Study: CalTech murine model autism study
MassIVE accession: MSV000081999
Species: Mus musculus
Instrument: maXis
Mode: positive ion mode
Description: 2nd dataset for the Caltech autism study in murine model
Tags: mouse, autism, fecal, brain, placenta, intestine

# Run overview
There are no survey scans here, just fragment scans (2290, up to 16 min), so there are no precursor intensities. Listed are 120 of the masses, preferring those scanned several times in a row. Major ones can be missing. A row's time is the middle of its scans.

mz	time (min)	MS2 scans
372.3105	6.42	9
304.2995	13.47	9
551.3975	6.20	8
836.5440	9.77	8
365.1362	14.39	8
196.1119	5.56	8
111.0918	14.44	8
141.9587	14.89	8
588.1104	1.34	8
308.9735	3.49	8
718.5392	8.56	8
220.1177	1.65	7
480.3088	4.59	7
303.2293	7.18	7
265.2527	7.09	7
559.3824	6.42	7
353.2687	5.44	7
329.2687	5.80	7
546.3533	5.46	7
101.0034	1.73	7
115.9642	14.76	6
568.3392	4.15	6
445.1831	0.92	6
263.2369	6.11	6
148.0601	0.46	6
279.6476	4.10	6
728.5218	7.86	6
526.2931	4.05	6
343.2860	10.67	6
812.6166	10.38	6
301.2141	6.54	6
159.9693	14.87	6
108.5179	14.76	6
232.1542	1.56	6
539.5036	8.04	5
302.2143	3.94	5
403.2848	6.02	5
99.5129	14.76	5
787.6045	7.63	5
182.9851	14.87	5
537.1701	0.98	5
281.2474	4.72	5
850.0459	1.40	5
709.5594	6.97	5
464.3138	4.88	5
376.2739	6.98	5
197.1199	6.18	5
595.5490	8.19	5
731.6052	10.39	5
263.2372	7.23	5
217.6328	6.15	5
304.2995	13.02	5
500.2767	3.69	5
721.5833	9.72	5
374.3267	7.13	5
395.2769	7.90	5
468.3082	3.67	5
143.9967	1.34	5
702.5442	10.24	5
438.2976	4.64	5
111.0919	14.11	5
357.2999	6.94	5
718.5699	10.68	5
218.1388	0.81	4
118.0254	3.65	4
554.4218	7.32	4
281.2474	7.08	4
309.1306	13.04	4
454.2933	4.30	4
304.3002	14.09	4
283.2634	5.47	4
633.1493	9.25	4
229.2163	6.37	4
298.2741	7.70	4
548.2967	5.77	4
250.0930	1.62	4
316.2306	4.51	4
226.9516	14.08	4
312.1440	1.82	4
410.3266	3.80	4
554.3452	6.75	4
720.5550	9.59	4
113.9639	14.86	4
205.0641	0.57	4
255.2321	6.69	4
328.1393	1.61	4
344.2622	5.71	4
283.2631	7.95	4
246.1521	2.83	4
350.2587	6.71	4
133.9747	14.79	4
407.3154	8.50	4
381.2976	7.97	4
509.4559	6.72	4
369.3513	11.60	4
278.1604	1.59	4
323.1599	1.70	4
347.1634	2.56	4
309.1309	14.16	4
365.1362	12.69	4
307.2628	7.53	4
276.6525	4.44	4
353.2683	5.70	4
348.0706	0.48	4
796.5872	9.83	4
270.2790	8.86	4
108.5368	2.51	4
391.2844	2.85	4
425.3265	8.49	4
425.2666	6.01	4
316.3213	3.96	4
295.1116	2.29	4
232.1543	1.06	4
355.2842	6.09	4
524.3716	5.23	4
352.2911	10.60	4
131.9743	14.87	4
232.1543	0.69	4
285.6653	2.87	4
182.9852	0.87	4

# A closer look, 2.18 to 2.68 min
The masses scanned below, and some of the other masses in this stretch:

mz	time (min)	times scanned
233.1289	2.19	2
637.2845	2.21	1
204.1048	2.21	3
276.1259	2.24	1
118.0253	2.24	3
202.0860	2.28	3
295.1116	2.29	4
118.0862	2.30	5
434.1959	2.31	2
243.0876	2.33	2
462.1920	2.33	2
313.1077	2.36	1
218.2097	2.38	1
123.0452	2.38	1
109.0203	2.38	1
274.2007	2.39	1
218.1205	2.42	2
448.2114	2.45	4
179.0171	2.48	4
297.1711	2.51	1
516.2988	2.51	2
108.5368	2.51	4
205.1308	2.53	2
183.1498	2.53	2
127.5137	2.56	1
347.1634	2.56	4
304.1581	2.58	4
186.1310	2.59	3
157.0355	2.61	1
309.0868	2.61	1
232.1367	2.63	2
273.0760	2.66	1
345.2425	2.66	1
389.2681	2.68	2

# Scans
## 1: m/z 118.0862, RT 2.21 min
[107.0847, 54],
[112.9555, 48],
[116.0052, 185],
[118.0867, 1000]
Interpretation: The ion is C5H12NO2+.

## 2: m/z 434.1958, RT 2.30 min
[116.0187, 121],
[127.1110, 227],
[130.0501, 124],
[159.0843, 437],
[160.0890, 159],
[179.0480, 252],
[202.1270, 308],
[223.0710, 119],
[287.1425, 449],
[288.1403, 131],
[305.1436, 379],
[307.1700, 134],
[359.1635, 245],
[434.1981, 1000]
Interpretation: Neutral losses: C2H5NO2 to 359.1635. Fragments with one fitting formula: 130.0501 C5H8NO3+. Candidate ion formulas, none certain: C18H32N3O7S+, score 0.11.

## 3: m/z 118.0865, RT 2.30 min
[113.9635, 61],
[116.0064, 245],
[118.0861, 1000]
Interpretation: Best ion formula, uncertain: C5H12NO2+. This scan alone may not settle the call.

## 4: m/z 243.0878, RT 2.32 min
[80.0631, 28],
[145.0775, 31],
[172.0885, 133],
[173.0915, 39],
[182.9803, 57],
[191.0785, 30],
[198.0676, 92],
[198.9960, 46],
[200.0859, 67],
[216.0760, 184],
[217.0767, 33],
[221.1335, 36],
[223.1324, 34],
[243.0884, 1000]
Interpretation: The ion is C12H11N4O2+.

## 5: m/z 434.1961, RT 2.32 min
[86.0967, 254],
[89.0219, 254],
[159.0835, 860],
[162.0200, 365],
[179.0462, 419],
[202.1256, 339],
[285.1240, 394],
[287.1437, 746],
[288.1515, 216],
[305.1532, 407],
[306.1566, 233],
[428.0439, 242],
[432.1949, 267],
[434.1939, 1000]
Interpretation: Neutral losses: C5H7NO3 to 305.1532. Fragments with one fitting formula: 86.0967 C5H12N+.

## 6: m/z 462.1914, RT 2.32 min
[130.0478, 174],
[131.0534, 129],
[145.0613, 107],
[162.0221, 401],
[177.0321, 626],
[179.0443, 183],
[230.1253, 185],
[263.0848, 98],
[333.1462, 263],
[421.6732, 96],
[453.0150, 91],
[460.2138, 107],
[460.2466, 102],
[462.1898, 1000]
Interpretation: Fragments with one fitting formula: 145.0613 C5H9N2O3+.

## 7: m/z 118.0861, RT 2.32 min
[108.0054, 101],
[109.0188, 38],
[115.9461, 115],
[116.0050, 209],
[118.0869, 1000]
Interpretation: The ion is C5H12NO2+.

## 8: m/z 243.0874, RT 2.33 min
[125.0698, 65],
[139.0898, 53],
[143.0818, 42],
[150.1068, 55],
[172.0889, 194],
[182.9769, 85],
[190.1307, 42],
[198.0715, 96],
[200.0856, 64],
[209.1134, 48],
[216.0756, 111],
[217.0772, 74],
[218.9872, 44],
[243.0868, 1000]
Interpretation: The ion is C12H11N4O2+.

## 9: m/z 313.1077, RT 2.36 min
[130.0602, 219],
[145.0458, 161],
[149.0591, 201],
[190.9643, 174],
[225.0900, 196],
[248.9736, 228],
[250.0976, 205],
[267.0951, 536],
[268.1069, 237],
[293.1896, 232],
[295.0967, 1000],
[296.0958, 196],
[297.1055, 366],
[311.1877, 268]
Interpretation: Neutral losses: H2O to 295.0967.

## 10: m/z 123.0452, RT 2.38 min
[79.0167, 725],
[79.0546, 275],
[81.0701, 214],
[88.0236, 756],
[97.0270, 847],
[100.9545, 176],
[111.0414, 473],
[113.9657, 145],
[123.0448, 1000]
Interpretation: Neutral losses: CO2 to 79.0546. Fragments with one fitting formula: 79.0546 C6H7+.

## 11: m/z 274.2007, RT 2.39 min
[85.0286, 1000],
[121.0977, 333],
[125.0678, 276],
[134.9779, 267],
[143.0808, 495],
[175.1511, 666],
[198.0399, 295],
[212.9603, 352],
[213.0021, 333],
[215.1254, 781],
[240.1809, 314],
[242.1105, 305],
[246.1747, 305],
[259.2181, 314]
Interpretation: Fragments with one fitting formula: 85.0286 C4H5O2+.

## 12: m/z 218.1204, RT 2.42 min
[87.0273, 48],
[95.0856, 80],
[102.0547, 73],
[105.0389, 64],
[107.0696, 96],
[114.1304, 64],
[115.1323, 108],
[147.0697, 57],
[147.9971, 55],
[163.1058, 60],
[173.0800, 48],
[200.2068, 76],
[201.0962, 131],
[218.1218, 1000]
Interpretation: Best ion formula, uncertain: C10H20NO2S+. The call may need more than this one scan.

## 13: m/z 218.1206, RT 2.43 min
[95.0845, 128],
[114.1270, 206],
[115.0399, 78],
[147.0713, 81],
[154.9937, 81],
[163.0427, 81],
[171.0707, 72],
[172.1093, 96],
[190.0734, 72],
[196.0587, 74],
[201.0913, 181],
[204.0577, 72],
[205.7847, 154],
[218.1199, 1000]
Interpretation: Best ion formula, uncertain: C10H20NO2S+. The call may need more than this one scan.

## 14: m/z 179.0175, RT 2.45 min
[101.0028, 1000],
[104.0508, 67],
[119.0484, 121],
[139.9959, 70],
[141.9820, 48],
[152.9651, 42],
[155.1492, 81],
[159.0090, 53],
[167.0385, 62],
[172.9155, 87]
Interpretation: Best ion formula, uncertain: C4H12NaO2S2+. This scan alone may not settle the call.
Peak formulas, by exact mass: 101.0028: C2H6NaOS+ loss of C2H6OS

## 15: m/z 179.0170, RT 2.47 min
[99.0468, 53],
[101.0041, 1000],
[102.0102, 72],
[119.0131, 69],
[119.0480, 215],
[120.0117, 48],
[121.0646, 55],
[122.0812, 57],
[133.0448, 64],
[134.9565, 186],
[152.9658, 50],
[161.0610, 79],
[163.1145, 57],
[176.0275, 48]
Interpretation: Best ion formula, uncertain: C4H12NaO2S2+. This scan alone may not settle the call.
Peak formulas, by exact mass: 101.0041: C2H6NaOS+ loss of C2H6OS

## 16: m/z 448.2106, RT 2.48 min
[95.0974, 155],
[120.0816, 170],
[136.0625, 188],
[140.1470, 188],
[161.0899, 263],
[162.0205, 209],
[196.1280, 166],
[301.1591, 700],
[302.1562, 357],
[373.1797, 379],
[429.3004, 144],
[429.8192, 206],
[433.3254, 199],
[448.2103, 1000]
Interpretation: Neutral losses: C2H5NO2 to 373.1797. Fragments with one fitting formula: 120.0816 C8H10N+.

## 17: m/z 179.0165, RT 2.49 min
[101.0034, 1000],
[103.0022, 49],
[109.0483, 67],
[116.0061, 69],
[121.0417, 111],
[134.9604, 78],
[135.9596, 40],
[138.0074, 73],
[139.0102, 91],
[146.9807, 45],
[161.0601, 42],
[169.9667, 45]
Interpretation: Best ion formula, uncertain: C4H12NaO2S2+. This scan alone may not settle the call.
Peak formulas, by exact mass: 101.0034: C2H6NaOS+ loss of C2H6OS

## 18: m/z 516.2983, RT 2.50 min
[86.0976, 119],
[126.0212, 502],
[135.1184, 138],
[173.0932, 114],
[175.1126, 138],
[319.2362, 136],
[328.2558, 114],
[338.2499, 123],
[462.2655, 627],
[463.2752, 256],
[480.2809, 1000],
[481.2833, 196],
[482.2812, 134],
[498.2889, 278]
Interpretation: The ion is C26H46NO7S+.
Peak formulas, by exact mass: 498.2889: C26H44NO6S+ loss of H2O | 463.2752: C26H41NO4S+• | 175.1126: C12H15O+ | 126.0212: C2H8NO3S+

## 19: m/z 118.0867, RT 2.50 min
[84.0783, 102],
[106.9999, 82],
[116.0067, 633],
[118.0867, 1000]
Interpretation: The ion is C5H12NO2+. This scan alone may not settle the call.

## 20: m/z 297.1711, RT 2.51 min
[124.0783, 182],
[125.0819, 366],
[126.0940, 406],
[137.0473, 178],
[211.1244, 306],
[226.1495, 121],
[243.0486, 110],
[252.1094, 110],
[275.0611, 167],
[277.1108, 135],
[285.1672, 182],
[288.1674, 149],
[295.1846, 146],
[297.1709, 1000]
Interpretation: Fragments with one fitting formula: 125.0819 C5H9N4+.

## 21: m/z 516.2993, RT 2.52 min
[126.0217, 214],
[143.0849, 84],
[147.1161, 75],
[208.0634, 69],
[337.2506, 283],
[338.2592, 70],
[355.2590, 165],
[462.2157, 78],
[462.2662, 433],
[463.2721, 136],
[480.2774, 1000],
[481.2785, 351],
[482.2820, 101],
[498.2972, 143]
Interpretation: The ion is C26H46NO7S+. This scan alone may not settle the call.
Peak formulas, by exact mass: 480.2774: C26H42NO5S+ loss of 2 H2O | 462.2662: C26H40NO4S+ loss of 3 H2O | 208.0634: C7H14NO4S+ | 147.1161: C11H15+ | 143.0849: C11H11+ | 126.0217: C2H8NO3S+
Possible structures for C26H45NO7S [M+H]+ (probability): taurohyocholic acid, CC(CCC(=O)NCCS(=O)(=O)O)C1CCC2C3C(O)C(O)C4CC(O)CCC4(C)C3CCC12C (0.18) | CC(CCC(=O)NCCS(=O)(=O)O)C1CCC2C3(O)CCC4CC(O)CCC4(C)C3CC(O)C12C (0.09) | other (0.73)

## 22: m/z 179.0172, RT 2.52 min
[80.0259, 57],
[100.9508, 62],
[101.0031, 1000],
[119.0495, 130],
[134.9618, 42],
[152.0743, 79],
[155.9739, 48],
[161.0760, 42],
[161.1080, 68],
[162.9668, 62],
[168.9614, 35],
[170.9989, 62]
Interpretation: Best ion formula, uncertain: C4H12NaO2S2+. This scan alone may not settle the call.
Peak formulas, by exact mass: 101.0031: C2H6NaOS+ loss of C2H6OS

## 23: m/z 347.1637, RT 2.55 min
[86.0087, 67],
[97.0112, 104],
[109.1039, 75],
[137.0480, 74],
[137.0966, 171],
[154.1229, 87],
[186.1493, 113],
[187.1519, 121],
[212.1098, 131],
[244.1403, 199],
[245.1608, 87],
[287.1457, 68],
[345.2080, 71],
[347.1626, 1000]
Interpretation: Fragments with one fitting formula: 154.1229 C9H16NO+, 137.0966 C9H13O+.

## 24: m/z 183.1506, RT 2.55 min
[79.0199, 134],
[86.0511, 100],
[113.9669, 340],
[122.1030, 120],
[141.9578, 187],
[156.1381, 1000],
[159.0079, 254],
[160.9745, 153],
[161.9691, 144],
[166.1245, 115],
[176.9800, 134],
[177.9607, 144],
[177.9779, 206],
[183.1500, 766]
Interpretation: Neutral losses: NH3 to 166.1245.

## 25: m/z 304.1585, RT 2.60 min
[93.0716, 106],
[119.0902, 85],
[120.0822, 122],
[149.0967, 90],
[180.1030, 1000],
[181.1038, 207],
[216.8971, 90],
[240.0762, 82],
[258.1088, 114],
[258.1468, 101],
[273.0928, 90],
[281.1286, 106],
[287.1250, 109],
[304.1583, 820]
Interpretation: No confident match or formula.

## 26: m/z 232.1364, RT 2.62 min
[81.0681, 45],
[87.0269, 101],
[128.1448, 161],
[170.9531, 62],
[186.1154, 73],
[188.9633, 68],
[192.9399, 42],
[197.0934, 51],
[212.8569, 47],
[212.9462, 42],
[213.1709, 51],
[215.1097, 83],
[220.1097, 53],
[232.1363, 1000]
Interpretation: Best ion formula, uncertain: C11H22NO2S+. The call may need more than this one scan.

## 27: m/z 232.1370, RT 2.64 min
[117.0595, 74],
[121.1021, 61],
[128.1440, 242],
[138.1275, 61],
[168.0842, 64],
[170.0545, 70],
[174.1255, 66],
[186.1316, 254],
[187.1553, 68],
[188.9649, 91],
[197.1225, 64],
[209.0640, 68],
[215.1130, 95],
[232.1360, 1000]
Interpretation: Neutral losses: CH2O2 to 186.1316. Fragments with one fitting formula: 138.1275 C9H16N+, 128.1440 C8H18N+.

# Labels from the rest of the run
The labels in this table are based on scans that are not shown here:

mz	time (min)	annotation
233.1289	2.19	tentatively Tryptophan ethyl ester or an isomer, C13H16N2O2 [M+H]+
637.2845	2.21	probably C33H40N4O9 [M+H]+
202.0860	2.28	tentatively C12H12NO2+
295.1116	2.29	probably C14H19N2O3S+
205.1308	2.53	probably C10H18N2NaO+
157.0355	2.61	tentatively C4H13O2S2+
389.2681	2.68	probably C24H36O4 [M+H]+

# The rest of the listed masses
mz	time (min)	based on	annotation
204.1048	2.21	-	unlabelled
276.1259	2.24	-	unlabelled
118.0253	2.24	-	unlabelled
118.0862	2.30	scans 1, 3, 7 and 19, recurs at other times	probably C5H12NO2+ (perhaps background, or a peak's tail)
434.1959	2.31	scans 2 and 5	unlabelled
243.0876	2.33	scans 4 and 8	probably C12H11N4O2+
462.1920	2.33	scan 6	unlabelled
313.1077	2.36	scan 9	unlabelled
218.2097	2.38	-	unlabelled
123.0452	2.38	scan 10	unlabelled
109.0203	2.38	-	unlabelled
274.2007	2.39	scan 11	unlabelled
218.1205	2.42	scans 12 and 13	tentatively C10H20NO2S+
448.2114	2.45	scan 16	unlabelled
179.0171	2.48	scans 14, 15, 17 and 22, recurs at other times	tentatively C4H12NaO2S2+ (perhaps background, or a peak's tail)
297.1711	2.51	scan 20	unlabelled
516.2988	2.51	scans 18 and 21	C26H46NO7S+
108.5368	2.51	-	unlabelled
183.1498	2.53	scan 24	unlabelled
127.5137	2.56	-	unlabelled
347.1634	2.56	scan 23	unlabelled
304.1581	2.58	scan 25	unlabelled
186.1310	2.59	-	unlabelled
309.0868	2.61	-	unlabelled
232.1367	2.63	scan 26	tentatively C11H22NO2S+
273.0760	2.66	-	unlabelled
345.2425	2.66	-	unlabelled